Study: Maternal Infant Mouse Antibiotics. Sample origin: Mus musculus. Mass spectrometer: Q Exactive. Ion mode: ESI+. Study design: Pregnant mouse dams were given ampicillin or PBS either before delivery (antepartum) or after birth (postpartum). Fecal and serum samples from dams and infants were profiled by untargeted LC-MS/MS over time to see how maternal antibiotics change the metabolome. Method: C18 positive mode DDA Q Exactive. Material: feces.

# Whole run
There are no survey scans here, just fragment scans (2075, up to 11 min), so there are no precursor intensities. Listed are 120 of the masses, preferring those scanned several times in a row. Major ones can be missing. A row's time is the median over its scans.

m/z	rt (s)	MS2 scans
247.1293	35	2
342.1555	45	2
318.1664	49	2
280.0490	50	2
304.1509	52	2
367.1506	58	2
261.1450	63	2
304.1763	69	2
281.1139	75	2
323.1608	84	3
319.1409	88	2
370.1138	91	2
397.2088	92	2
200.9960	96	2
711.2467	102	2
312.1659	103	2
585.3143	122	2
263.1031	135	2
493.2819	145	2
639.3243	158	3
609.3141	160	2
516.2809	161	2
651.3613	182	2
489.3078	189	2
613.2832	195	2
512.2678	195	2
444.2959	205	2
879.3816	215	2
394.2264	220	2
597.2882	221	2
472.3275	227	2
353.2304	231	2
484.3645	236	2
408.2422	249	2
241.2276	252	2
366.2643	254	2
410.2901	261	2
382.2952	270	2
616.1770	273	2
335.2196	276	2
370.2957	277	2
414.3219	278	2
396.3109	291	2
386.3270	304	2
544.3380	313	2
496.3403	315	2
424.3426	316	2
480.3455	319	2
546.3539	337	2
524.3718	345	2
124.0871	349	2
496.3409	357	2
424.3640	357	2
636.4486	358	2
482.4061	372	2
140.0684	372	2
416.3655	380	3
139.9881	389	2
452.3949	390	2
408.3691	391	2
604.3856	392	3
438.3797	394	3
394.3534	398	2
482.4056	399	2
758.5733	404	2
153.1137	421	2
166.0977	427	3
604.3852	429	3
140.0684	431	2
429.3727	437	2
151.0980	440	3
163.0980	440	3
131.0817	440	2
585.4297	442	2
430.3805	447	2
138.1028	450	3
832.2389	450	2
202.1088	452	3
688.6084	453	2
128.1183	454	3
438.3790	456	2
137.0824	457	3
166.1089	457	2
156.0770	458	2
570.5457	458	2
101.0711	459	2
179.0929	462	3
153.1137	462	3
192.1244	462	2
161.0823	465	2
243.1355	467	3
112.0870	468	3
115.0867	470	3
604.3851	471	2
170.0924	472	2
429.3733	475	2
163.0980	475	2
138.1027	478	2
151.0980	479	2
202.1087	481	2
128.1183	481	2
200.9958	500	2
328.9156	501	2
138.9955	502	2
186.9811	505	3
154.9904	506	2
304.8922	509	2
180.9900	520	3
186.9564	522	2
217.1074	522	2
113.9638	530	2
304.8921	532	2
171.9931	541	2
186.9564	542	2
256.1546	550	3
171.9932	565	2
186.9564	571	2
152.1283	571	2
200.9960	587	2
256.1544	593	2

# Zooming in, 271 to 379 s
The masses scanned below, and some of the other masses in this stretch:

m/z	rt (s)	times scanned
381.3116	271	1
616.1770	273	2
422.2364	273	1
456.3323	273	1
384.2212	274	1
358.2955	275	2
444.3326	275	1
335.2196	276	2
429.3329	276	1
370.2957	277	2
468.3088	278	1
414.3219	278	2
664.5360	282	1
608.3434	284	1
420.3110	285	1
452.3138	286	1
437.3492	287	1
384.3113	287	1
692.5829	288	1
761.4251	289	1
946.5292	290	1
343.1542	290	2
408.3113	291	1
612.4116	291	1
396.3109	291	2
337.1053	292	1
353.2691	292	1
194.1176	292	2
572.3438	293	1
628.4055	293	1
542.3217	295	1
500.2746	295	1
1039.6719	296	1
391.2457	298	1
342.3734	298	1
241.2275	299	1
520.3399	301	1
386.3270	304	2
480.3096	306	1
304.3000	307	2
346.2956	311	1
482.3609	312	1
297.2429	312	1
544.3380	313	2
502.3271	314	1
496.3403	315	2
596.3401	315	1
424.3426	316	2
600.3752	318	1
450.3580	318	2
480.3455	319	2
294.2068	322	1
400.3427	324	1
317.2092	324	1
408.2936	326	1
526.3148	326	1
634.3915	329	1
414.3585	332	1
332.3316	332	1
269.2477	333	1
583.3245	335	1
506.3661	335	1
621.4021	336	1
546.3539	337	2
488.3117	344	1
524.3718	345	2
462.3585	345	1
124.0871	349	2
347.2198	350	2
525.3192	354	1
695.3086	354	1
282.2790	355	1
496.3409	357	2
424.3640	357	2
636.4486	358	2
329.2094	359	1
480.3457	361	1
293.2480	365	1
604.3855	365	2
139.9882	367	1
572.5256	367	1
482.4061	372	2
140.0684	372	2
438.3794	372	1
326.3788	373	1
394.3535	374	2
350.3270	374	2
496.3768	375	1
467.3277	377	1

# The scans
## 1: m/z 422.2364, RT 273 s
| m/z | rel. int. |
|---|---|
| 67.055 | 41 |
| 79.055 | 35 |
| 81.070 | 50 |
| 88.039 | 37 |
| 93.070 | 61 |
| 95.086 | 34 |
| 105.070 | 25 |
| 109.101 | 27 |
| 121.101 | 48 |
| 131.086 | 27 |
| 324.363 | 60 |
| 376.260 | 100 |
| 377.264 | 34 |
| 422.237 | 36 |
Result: Fragments with one fitting formula: 131.086 C10H11+, 121.101 C9H13+, 109.101 C8H13+, 105.070 C8H9+, 95.086 C7H11+, 93.070 C7H9+, 88.039 C3H6NO2+, 81.070 C6H9+, 79.055 C6H7+, 67.055 C5H7+. Formula: undetermined. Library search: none.

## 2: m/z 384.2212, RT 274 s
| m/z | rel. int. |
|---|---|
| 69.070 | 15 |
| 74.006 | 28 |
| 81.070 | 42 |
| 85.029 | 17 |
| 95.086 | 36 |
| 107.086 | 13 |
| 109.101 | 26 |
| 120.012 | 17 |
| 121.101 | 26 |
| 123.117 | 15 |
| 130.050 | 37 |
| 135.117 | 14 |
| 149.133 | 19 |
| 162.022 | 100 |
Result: Ion C20H34NO4S+, likely [M+H]+ of C20H33NO4S; structure open. Class: Prenol lipids.
Chance of each structure for C20H33NO4S [M+H]+:
  CC(=O)NC(CS(=O)CC=C(C)CCC=C(C)CCC=C(C)C)C(=O)O (in silico): 0.15
  other: 0.85
Annotated peaks:
  m/z 69.070 C5H9+
  m/z 74.006 C2H4NS+
  m/z 81.070 C6H9+
  m/z 85.029 C4H5O2+
  m/z 95.086 C7H11+
  m/z 107.086 C8H11+
  m/z 109.101 C8H13+
  m/z 120.012 C3H6NO2S+
  m/z 121.101 C9H13+
  m/z 123.117 C9H15+
  m/z 130.050 C5H8NO3+
  m/z 135.117 C10H15+
  m/z 149.133 C11H17+
  m/z 162.022 C5H8NO3S+

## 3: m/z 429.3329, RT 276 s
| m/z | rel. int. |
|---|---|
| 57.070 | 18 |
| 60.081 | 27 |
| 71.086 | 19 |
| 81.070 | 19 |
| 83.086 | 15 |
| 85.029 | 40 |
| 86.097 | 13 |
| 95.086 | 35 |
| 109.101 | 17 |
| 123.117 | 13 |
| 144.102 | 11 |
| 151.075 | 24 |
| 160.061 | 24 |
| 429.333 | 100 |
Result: Ion C23H45N2O5+, likely [M+H]+ of C23H44N2O5; structure open. Class: Carboxylic acids and derivatives.
Chance of each structure for C23H44N2O5 [M+H]+:
  CCCCCCCCCCCCCC(=O)NCC(=O)OC(CC(=O)[O-])C[N+](C)(C)C (in silico): 0.22
  other: 0.78
Annotated peaks:
  m/z 57.070 C4H9+
  m/z 60.081 C3H10N+
  m/z 71.086 C5H11+
  m/z 81.070 C6H9+
  m/z 83.086 C6H11+
  m/z 85.029 C4H5O2+
  m/z 86.097 C5H12N+
  m/z 95.086 C7H11+
  m/z 109.101 C8H13+
  m/z 123.117 C9H15+
  m/z 144.102 C7H14NO2+
  m/z 151.075 C9H11O2+
  m/z 160.061 C6H10NO4+
  m/z 429.333 C23H45N2O5+ precursor

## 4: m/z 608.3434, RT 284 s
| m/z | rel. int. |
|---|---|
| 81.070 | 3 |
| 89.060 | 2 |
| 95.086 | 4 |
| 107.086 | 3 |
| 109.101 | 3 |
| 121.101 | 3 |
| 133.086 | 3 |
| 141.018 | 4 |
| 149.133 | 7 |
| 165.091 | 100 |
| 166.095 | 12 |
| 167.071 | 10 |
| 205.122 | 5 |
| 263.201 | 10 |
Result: Fragments with one fitting formula: 167.071 C9H11O3+, 165.091 C10H13O2+, 149.133 C11H17+. Formula: undetermined. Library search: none.

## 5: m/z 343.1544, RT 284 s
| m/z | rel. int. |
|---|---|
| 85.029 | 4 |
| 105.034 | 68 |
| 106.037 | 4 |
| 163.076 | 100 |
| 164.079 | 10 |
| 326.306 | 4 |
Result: Tentatively Di(propylene glycol) dibenzoate, CC(COCC(C)OC(=O)c1ccccc1)OC(=O)c1ccccc1 (C20H22O5, [M+H]+). Class: Benzene and substituted derivatives.
Chance of each structure for C20H22O5 [M+H]+:
  Di(propylene glycol) dibenzoate, CC(COCC(C)OC(=O)c1ccccc1)OC(=O)c1ccccc1: 0.61
  2-(2-benzoyloxypropoxy)propyl benzoate, CC(COC(=O)c1ccccc1)OCC(C)OC(=O)c1ccccc1: 0.11
  3-(3-benzoyloxypropoxy)propyl benzoate, O=C(OCCCOCCCOC(=O)c1ccccc1)c1ccccc1: 0.10
  2-(1-benzoyloxypropan-2-yloxy)propyl benzoate, CC(COC(=O)c1ccccc1)OC(C)COC(=O)c1ccccc1: 0.09
  other: 0.09
Annotated peaks:
  m/z 105.034 C7H5O+
  m/z 163.076 C10H11O2+

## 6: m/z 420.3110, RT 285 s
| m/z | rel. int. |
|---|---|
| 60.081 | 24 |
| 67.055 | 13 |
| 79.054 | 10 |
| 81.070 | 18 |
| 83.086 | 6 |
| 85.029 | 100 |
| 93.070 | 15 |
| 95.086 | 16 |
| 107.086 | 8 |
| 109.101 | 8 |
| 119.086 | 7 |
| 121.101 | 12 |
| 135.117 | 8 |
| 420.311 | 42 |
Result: The ion is C25H42NO4+. Class: Fatty Acyls.
Annotated peaks:
  m/z 60.081 C3H10N+
  m/z 67.055 C5H7+
  m/z 79.054 C6H7+
  m/z 81.070 C6H9+
  m/z 83.086 C6H11+
  m/z 85.029 C4H5O2+
  m/z 93.070 C7H9+
  m/z 95.086 C7H11+
  m/z 107.086 C8H11+
  m/z 109.101 C8H13+
  m/z 119.086 C9H11+
  m/z 121.101 C9H13+
  m/z 135.117 C10H15+
  m/z 420.311 C25H42NO4+ precursor

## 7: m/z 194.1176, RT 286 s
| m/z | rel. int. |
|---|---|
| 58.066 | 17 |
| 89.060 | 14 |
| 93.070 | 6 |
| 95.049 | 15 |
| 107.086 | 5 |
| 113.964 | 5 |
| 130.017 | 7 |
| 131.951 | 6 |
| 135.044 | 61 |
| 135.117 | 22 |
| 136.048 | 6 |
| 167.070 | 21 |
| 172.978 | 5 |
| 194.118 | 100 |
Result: Tentative composition C11H16NO2+.
Annotated peaks:
  m/z 58.066 C3H8N+
  m/z 93.070 C7H9+
  m/z 95.049 C6H7O+
  m/z 107.086 C8H11+
  m/z 135.044 C8H7O2+
  m/z 135.117 C10H15+
  m/z 194.118 C11H16NO2+ precursor

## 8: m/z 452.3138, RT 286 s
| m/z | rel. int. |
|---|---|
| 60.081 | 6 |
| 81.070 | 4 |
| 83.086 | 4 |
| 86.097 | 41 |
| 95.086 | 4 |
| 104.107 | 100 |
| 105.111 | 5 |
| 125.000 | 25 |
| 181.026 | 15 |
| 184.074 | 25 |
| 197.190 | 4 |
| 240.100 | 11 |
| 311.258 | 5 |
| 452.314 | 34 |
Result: Ion C22H47NO6P+, likely [M+H]+ of C22H46NO6P; structure open. Class: Glycerophospholipids.
Annotated peaks:
  m/z 60.081 C3H10N+
  m/z 81.070 C6H9+
  m/z 86.097 C5H12N+
  m/z 104.107 C5H14NO+
  m/z 125.000 C2H6O4P+
  m/z 181.026 C5H10O5P+
  m/z 184.074 C5H15NO4P+
  m/z 197.190 C13H25O+
  m/z 240.100 C8H19NO5P+
  m/z 311.258 C19H35O3+
  m/z 452.314 C22H47NO6P+ precursor

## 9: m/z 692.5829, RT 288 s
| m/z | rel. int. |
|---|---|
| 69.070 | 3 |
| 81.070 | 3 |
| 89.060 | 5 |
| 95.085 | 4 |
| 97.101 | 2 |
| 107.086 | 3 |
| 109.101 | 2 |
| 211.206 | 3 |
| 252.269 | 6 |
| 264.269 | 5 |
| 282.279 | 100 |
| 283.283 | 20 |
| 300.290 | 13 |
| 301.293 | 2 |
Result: Tentative composition C42H78NO6+. A better scan would help confirm this.
Annotated peaks:
  m/z 252.269 C17H34N+
  m/z 264.269 C18H34N+
  m/z 282.279 C18H36NO+
  m/z 300.290 C18H38NO2+

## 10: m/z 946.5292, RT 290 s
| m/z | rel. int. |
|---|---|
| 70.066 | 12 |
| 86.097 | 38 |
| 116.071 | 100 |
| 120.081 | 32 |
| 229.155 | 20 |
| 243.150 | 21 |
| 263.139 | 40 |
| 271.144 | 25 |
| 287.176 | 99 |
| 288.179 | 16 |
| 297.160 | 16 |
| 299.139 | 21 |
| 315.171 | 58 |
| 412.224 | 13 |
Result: Fragments with one fitting formula: 120.081 C8H10N+, 116.071 C5H10NO2+, 86.097 C5H12N+, 70.066 C4H8N+. Possible markers: 120.081 (phenylalanine immonium), 86.097 (leucine or isoleucine immonium). Formula: undetermined. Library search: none.

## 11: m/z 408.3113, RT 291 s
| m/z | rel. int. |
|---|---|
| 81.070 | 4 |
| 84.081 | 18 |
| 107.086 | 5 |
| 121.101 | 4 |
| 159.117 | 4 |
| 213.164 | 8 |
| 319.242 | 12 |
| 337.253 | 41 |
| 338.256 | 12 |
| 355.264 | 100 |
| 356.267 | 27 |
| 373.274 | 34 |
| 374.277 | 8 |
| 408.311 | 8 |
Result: [M+NH4]+ of C24H38O4; a weak lead is 7alpha-hydroxy-3-oxo-5beta-cholan-24-oate, CC(CCC(=O)O)C1CCC2C3C(O)CC4CC(=O)CCC4(C)C3CCC12C or something close to it. Class: Steroids and steroid derivatives.
Chance of each structure for C24H38O4 [M+NH4]+:
  7alpha-hydroxy-3-oxo-5beta-cholan-24-oate, CC(CCC(=O)O)C1CCC2C3C(O)CC4CC(=O)CCC4(C)C3CCC12C: 0.41
  12alpha-hydroxy-3-oxo-5beta-cholan-24-oate, CC(CCC(=O)O)C1CCC2C3CCC4CC(=O)CCC4(C)C3CC(O)C12C: 0.24
  3beta-Hydroxy-11-oxo-5beta-cholan-24-oic Acid, CC(CCC(=O)O)C1CCC2C3CCC4CC(O)CCC4(C)C3C(=O)CC12C: 0.06
  CC(CCC(=O)O)C1CCC2C3CC(=O)C4CC(O)CCC4(C)C3CCC12C: 0.05
  other: 0.24
Annotated peaks:
  m/z 81.070 C6H9+
  m/z 107.086 C8H11+
  m/z 121.101 C9H13+
  m/z 159.117 C12H15+
  m/z 213.164 C16H21+
  m/z 319.242 C24H31+
  m/z 337.253 C24H33O+
  m/z 355.264 C24H35O2+
  m/z 373.274 C24H37O3+
  m/z 408.311 C24H42NO4+ precursor

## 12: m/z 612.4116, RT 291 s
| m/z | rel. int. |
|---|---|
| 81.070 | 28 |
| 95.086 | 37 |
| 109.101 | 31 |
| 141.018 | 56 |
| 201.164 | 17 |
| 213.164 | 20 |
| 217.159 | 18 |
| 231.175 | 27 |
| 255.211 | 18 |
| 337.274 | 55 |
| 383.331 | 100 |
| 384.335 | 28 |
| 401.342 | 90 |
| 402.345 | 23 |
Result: Ion C33H58NO9+, likely [M+NH4]+ of C33H54O9; structure open. Class: Steroids and steroid derivatives.
Annotated peaks:
  m/z 81.070 C6H9+
  m/z 95.086 C7H11+
  m/z 109.101 C8H13+
  m/z 141.018 C6H5O4+
  m/z 201.164 C15H21+
  m/z 213.164 C16H21+
  m/z 217.159 C15H21O+
  m/z 231.175 C16H23O+
  m/z 255.211 C19H27+
  m/z 337.274 C21H37O3+
  m/z 383.331 C27H43O+
  m/z 401.342 C27H45O2+

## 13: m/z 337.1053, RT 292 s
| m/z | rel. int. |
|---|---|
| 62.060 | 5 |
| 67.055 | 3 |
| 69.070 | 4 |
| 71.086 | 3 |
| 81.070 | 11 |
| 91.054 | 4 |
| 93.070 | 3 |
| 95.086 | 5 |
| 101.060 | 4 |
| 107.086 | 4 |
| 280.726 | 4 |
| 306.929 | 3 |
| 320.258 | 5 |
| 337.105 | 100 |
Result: Tentative composition C18H18NaO5+. A better scan would help confirm this.
Annotated peaks:
  m/z 67.055 C5H7+
  m/z 69.070 C5H9+
  m/z 71.086 C5H11+
  m/z 81.070 C6H9+
  m/z 91.054 C7H7+
  m/z 93.070 C7H9+
  m/z 95.086 C7H11+
  m/z 101.060 C5H9O2+
  m/z 107.086 C8H11+
  m/z 337.105 C18H18NaO5+ precursor

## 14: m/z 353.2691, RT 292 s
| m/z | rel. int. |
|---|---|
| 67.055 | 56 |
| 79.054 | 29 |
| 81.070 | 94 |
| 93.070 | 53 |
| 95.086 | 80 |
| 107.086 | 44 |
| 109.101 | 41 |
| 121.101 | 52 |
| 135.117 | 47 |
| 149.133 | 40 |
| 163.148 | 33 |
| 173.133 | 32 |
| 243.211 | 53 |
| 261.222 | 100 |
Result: A weak lead: MG 18:3, C21H36O4, [M+H]+.
Annotated peaks:
  m/z 67.055 C5H7+
  m/z 79.054 C6H7+
  m/z 81.070 C6H9+
  m/z 93.070 C7H9+
  m/z 95.086 C7H11+
  m/z 107.086 C8H11+
  m/z 109.101 C8H13+
  m/z 121.101 C9H13+
  m/z 135.117 C10H15+
  m/z 149.133 C11H17+
  m/z 163.148 C12H19+
  m/z 173.133 C13H17+
  m/z 243.211 C18H27+
  m/z 261.222 C18H29O+

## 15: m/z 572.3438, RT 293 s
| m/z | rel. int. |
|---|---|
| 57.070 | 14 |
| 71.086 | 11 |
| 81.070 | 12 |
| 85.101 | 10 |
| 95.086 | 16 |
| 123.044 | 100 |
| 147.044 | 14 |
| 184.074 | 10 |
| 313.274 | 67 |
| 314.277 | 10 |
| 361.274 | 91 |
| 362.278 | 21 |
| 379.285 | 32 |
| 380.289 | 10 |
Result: Ion C29H50NO10+, likely [M+NH4]+ of C29H46O10; structure open.
Annotated peaks:
  m/z 57.070 C4H9+
  m/z 71.086 C5H11+
  m/z 81.070 C6H9+
  m/z 85.101 C6H13+
  m/z 95.086 C7H11+
  m/z 123.044 C7H7O2+
  m/z 147.044 C9H7O2+
  m/z 313.274 C19H37O3+
  m/z 361.274 C23H37O3+
  m/z 379.285 C23H39O4+

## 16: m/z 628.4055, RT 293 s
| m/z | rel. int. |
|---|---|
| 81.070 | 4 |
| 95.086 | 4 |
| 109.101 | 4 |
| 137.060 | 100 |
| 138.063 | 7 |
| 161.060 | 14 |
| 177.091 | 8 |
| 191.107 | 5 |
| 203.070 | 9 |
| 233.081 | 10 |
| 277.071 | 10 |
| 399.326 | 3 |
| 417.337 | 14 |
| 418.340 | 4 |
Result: Tentative composition C33H58NO10+.
Annotated peaks:
  m/z 137.060 C8H9O2+
  m/z 161.060 C10H9O2+
  m/z 177.091 C11H13O2+
  m/z 191.107 C12H15O2+
  m/z 203.070 C12H11O3+
  m/z 233.081 C13H13O4+
  m/z 277.071 C14H13O6+
  m/z 417.337 C27H45O3+

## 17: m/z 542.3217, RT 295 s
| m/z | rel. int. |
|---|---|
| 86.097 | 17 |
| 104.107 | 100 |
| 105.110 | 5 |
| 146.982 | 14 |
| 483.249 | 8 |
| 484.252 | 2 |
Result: Ion C26H50NNaO7P+, likely [M+Na]+ of C26H50NO7P; structure open. Class: Glycerophospholipids.
Annotated peaks:
  m/z 86.097 C5H12N+
  m/z 104.107 C5H14NO+
  m/z 146.982 C2H5NaO4P+
  m/z 483.249 C23H41NaO7P+

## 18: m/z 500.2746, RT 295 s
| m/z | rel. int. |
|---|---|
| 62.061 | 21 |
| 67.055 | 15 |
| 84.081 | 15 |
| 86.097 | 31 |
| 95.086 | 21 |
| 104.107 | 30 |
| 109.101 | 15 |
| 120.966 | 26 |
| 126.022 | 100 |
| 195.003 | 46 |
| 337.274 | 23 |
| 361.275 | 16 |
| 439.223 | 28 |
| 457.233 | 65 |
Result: Probably LPE 18:2, C23H44NO7P, as [M+Na]+. A better scan would help confirm this.
Annotated peaks:
  m/z 62.061 C2H8NO+
  m/z 67.055 C5H7+
  m/z 84.081 C5H10N+
  m/z 86.097 C5H12N+
  m/z 95.086 C7H11+
  m/z 104.107 C5H14NO+
  m/z 109.101 C8H13+
  m/z 195.003 C3H9NaO6P+
  m/z 337.274 C21H37O3+
  m/z 439.223 C21H37NaO6P+
  m/z 457.233 C21H39NaO7P+

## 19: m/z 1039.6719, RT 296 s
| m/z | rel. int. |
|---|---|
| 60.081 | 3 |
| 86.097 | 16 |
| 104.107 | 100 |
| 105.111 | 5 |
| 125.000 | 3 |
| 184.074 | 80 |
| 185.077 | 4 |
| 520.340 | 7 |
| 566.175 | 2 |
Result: Elutes with scan 17, and the two masses fit one molecule, C26H50NO7P, as [M+Na]+ there and [2M+H]+ here. The ion is then C52H101N2O14P2+.
Annotated peaks:
  m/z 86.097 C5H12N+
  m/z 104.107 C5H14NO+
  m/z 184.074 C5H15NO4P+

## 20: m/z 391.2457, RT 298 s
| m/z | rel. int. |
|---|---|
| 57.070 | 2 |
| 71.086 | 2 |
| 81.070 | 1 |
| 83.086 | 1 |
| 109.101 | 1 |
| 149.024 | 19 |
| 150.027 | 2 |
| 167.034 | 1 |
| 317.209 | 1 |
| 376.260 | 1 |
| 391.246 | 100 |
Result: Ion C21H36NaO5+, likely [M+Na]+ of C21H36O5; structure open. A better scan would help confirm this.
Annotated peaks:
  m/z 57.070 C4H9+
  m/z 71.086 C5H11+
  m/z 149.024 C8H5O3+
  m/z 167.034 C8H7O4+
  m/z 317.209 C18H30NaO3+
  m/z 391.246 C21H36NaO5+ precursor

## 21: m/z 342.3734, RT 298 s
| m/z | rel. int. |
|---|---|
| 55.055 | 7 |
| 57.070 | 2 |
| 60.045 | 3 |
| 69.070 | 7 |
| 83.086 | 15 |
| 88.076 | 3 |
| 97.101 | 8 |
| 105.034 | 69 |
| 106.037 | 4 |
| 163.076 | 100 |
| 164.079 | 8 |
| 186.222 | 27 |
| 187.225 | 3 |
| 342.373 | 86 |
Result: Ion C22H48NO+, likely [M]+ of C22H48NO; structure open.

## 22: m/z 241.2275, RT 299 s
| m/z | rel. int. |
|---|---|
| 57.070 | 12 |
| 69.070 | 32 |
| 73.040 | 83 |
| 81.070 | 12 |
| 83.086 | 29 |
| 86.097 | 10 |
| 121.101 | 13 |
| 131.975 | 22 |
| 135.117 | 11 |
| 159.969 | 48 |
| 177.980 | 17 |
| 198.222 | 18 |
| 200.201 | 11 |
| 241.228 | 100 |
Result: Tentative composition C14H29N2O+.
Annotated peaks:
  m/z 57.070 C4H9+
  m/z 69.070 C5H9+
  m/z 73.040 C2H5N2O+
  m/z 81.070 C6H9+
  m/z 83.086 C6H11+
  m/z 86.097 C5H12N+
  m/z 121.101 C9H13+
  m/z 198.222 C13H28N+
  m/z 200.201 C12H26NO+
  m/z 241.228 C14H29N2O+ precursor

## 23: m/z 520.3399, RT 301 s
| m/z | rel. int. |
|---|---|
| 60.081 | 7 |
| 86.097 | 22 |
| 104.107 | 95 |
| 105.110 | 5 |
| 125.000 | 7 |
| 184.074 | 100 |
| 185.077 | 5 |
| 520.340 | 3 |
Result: Lipid: LPC 18:2 (C26H50NO7P, [M+H]+).
Annotated peaks:
  m/z 60.081 C3H10N+
  m/z 86.097 C5H12N+
  m/z 104.107 C5H14NO+
  m/z 125.000 C2H6O4P+
  m/z 184.074 C5H15NO4P+
  m/z 520.340 C26H51NO7P+ precursor

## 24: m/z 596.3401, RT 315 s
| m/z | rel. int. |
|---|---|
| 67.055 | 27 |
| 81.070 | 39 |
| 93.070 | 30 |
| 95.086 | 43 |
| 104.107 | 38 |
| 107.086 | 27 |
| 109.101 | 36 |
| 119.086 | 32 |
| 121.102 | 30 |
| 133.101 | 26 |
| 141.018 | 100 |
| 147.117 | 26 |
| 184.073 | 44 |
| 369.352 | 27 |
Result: Fragments with one fitting formula: 147.117 C11H15+, 141.018 C6H5O4+, 133.101 C10H13+, 121.102 C9H13+, 119.086 C9H11+, 109.101 C8H13+, 107.086 C8H11+, 104.107 C5H14NO+, 95.086 C7H11+, 93.070 C7H9+, 81.070 C6H9+, 67.055 C5H7+. Possible markers: 104.107 (choline). Formula: undetermined. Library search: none.

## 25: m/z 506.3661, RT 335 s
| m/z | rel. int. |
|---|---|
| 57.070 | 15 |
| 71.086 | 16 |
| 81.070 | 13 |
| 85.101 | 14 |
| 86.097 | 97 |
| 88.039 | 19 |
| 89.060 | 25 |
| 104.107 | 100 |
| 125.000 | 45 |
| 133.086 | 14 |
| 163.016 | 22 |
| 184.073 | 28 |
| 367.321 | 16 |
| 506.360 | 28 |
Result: Tentative composition C24H53NNaO8+. Another ion of the same compound would help confirm this.
Annotated peaks:
  m/z 57.070 C4H9+
  m/z 71.086 C5H11+
  m/z 81.070 C6H9+
  m/z 85.101 C6H13+
  m/z 86.097 C5H12N+
  m/z 88.039 C3H6NO2+
  m/z 89.060 C4H9O2+
  m/z 104.107 C5H14NO+
  m/z 133.086 C6H13O3+
  m/z 367.321 C23H43O3+

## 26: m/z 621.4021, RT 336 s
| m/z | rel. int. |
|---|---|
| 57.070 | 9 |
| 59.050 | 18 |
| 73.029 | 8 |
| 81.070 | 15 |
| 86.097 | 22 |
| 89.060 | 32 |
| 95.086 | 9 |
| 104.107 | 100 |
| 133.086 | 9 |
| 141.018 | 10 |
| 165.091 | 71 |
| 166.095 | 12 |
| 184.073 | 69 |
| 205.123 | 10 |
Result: Fragments with one fitting formula: 165.091 C10H13O2+, 141.018 C6H5O4+, 133.086 C6H13O3+, 104.107 C5H14NO+, 95.086 C7H11+, 89.060 C4H9O2+, 86.097 C5H12N+, 81.070 C6H9+, 73.029 C3H5O2+, 59.050 C3H7O+, 57.070 C4H9+. Possible markers: 104.107 (choline), 89.060 (polyethylene glycol unit). Tentative formulas, best first: C36H53N4O5+ 0.12. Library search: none.

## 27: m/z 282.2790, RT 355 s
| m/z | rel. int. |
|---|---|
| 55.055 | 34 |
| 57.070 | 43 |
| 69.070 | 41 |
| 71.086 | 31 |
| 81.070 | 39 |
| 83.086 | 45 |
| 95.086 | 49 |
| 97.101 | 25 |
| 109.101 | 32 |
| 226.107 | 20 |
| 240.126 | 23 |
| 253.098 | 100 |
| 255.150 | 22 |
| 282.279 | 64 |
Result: Tentative composition C18H36NO+.
Annotated peaks:
  m/z 55.055 C4H7+
  m/z 57.070 C4H9+
  m/z 69.070 C5H9+
  m/z 71.086 C5H11+
  m/z 81.070 C6H9+
  m/z 83.086 C6H11+
  m/z 95.086 C7H11+
  m/z 97.101 C7H13+
  m/z 109.101 C8H13+
  m/z 282.279 C18H36NO+ precursor

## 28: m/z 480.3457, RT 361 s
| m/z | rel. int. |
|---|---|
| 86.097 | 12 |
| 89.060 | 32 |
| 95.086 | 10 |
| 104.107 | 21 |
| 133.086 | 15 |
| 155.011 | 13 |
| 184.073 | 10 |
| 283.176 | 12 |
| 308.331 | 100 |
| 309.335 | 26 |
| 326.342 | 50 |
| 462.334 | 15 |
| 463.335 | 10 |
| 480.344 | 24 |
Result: Ion C24H51NO6P+, likely [M+H]+ of C24H50NO6P; structure open. A better scan would help confirm this.
Annotated peaks:
  m/z 86.097 C5H12N+
  m/z 95.086 C7H11+
  m/z 104.107 C5H14NO+
  m/z 155.011 C3H8O5P+
  m/z 184.073 C5H15NO4P+
  m/z 308.331 C21H42N+
  m/z 326.342 C21H44NO+
  m/z 462.334 C24H49NO5P+
  m/z 480.344 C24H51NO6P+ precursor

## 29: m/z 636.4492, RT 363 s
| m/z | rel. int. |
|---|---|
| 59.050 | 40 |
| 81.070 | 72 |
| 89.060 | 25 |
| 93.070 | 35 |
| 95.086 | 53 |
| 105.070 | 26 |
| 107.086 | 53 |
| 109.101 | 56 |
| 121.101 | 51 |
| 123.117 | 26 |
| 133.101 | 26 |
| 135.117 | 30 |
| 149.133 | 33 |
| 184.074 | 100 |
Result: Fragments with one fitting formula: 149.133 C11H17+, 135.117 C10H15+, 133.101 C10H13+, 123.117 C9H15+, 121.101 C9H13+, 109.101 C8H13+, 107.086 C8H11+, 105.070 C8H9+, 95.086 C7H11+, 93.070 C7H9+, 89.060 C4H9O2+, 81.070 C6H9+, 59.050 C3H7O+. Possible markers: 89.060 (polyethylene glycol unit). Formula: undetermined. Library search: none.

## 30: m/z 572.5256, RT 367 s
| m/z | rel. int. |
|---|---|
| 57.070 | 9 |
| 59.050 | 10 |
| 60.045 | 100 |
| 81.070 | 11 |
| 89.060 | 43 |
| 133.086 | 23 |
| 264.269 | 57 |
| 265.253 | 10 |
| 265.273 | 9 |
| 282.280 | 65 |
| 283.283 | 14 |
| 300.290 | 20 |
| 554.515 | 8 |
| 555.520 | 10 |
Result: Ion C34H70NO5+, likely [M+H]+ of C34H69NO5; structure open. Class: Sphingolipids.
Annotated peaks:
  m/z 57.070 C4H9+
  m/z 59.050 C3H7O+
  m/z 60.045 C2H6NO+
  m/z 81.070 C6H9+
  m/z 264.269 C18H34N+
  m/z 265.253 C18H33O+
  m/z 282.280 C18H36NO+
  m/z 300.290 C18H38NO2+
  m/z 554.515 C34H68NO4+

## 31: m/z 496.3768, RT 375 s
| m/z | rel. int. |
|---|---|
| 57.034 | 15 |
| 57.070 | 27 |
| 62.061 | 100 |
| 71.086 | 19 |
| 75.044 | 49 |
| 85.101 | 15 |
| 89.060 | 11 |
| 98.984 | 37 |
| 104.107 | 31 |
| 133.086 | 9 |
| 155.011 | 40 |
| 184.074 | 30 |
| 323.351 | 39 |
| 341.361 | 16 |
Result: The ion is C25H55NO6P+. Class: Glycerophospholipids.
Annotated peaks:
  m/z 57.034 C3H5O+
  m/z 57.070 C4H9+
  m/z 62.061 C2H8NO+
  m/z 71.086 C5H11+
  m/z 75.044 C3H7O2+
  m/z 85.101 C6H13+
  m/z 98.984 H4O4P+
  m/z 104.107 C5H14NO+
  m/z 155.011 C3H8O5P+
  m/z 184.074 C5H15NO4P+

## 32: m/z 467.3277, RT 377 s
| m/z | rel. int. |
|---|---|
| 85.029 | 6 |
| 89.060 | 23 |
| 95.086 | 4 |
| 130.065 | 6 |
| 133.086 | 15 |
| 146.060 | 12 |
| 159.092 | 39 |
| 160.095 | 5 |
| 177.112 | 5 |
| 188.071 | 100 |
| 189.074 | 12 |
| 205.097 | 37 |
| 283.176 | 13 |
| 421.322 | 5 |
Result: C29H42N2O3, [M+H]+: FA 18:2 amide of tryptophan or an isomer (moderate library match). Belongs to N-acyl amide.
Annotated peaks:
  m/z 95.086 C7H11+
  m/z 130.065 C9H8N+
  m/z 146.060 C9H8NO+
  m/z 159.092 C10H11N2+
  m/z 188.071 C11H10NO2+
  m/z 205.097 C11H13N2O2+
  m/z 421.322 C28H41N2O+

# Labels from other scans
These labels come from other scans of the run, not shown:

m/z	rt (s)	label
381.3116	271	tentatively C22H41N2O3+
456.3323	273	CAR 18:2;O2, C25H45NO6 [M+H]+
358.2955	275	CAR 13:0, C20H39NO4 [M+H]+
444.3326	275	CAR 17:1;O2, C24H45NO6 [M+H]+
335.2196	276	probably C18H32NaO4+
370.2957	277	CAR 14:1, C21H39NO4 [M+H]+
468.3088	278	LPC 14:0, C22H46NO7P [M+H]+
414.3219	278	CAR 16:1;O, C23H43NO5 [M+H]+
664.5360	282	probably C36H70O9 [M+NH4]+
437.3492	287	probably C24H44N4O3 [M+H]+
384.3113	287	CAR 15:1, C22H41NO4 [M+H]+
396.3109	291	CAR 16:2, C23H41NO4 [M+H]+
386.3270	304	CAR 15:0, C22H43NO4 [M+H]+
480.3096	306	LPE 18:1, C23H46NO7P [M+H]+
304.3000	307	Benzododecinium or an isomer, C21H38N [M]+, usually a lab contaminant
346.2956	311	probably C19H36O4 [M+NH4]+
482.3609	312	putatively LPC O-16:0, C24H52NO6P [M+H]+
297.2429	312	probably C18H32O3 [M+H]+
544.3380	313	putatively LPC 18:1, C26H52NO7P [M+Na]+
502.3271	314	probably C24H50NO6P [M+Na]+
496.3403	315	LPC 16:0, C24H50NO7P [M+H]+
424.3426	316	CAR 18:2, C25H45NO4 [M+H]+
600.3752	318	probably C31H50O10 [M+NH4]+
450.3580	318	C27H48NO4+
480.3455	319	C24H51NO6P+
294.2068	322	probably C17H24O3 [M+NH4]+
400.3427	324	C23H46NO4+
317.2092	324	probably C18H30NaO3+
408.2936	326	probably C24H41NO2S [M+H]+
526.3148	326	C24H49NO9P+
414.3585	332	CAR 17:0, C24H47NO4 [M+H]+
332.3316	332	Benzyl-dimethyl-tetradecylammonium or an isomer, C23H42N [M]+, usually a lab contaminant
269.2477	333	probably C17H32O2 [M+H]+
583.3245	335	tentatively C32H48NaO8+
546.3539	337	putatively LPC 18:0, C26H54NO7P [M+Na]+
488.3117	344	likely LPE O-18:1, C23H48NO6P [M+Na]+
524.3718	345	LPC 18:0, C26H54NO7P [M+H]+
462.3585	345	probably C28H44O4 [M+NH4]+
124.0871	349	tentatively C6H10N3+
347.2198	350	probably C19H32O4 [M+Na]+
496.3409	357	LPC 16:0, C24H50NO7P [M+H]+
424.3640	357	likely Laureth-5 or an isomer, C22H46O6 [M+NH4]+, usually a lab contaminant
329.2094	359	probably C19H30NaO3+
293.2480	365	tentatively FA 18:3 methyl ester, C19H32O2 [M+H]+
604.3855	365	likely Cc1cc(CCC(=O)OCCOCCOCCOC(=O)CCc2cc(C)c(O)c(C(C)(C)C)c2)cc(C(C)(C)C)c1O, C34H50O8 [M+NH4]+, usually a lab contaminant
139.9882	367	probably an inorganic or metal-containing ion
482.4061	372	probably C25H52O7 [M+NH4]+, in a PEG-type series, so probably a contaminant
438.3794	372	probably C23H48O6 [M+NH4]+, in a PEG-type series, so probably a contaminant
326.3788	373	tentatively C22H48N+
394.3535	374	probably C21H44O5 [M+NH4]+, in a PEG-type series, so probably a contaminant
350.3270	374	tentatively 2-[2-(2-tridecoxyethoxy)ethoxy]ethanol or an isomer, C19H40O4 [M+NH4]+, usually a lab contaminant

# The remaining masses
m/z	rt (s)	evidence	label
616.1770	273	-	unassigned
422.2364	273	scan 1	unassigned
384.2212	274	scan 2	probably C20H33NO4S [M+H]+
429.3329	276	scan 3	probably C23H44N2O5 [M+H]+
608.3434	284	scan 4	unassigned
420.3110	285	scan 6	C25H42NO4+
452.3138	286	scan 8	probably C22H46NO6P [M+H]+
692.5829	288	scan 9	tentatively C42H78NO6+
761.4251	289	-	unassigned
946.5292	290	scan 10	unassigned
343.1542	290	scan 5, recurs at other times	tentatively Di(propylene glycol) dibenzoate, C20H22O5 [M+H]+, usually a lab contaminant (perhaps background, or a peak's tail)
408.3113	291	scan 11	tentatively 7alpha-hydroxy-3-oxo-5beta-cholan-24-oate or an isomer, C24H38O4 [M+NH4]+
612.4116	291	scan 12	probably C33H54O9 [M+NH4]+
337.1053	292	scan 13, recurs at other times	tentatively C18H18NaO5+ (perhaps background, or a peak's tail)
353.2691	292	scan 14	tentatively MG 18:3, C21H36O4 [M+H]+
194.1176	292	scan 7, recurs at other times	tentatively C11H16NO2+ (perhaps background, or a peak's tail)
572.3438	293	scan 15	probably C29H46O10 [M+NH4]+
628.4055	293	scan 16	tentatively C33H58NO10+
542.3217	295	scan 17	probably C26H50NO7P [M+Na]+
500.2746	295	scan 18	likely LPE 18:2, C23H44NO7P [M+Na]+
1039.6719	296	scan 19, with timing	probably [2M+H]+ of the molecule that gives 520.3399 (LPC 18:2)
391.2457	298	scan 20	probably C21H36O5 [M+Na]+
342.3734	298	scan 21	probably C22H48NO [M]+
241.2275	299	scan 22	tentatively C14H29N2O+
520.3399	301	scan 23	LPC 18:2, C26H50NO7P [M+H]+
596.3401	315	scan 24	unassigned
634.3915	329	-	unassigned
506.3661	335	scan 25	tentatively C24H53NNaO8+
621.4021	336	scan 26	unassigned
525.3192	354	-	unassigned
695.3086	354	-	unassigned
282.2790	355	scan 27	tentatively C18H36NO+
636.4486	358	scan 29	unassigned
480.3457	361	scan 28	probably C24H50NO6P [M+H]+
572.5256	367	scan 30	probably C34H69NO5 [M+H]+
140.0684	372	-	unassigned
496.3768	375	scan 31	C25H55NO6P+
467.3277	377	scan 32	tentatively FA 18:2 amide of tryptophan or an isomer, C29H42N2O3 [M+H]+

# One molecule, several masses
- At 301 s, 2 masses probably come from one molecule, LPC 18:2 (C26H50NO7P): 520.3399 [M+H]+ and 1039.6719 [2M+H]+.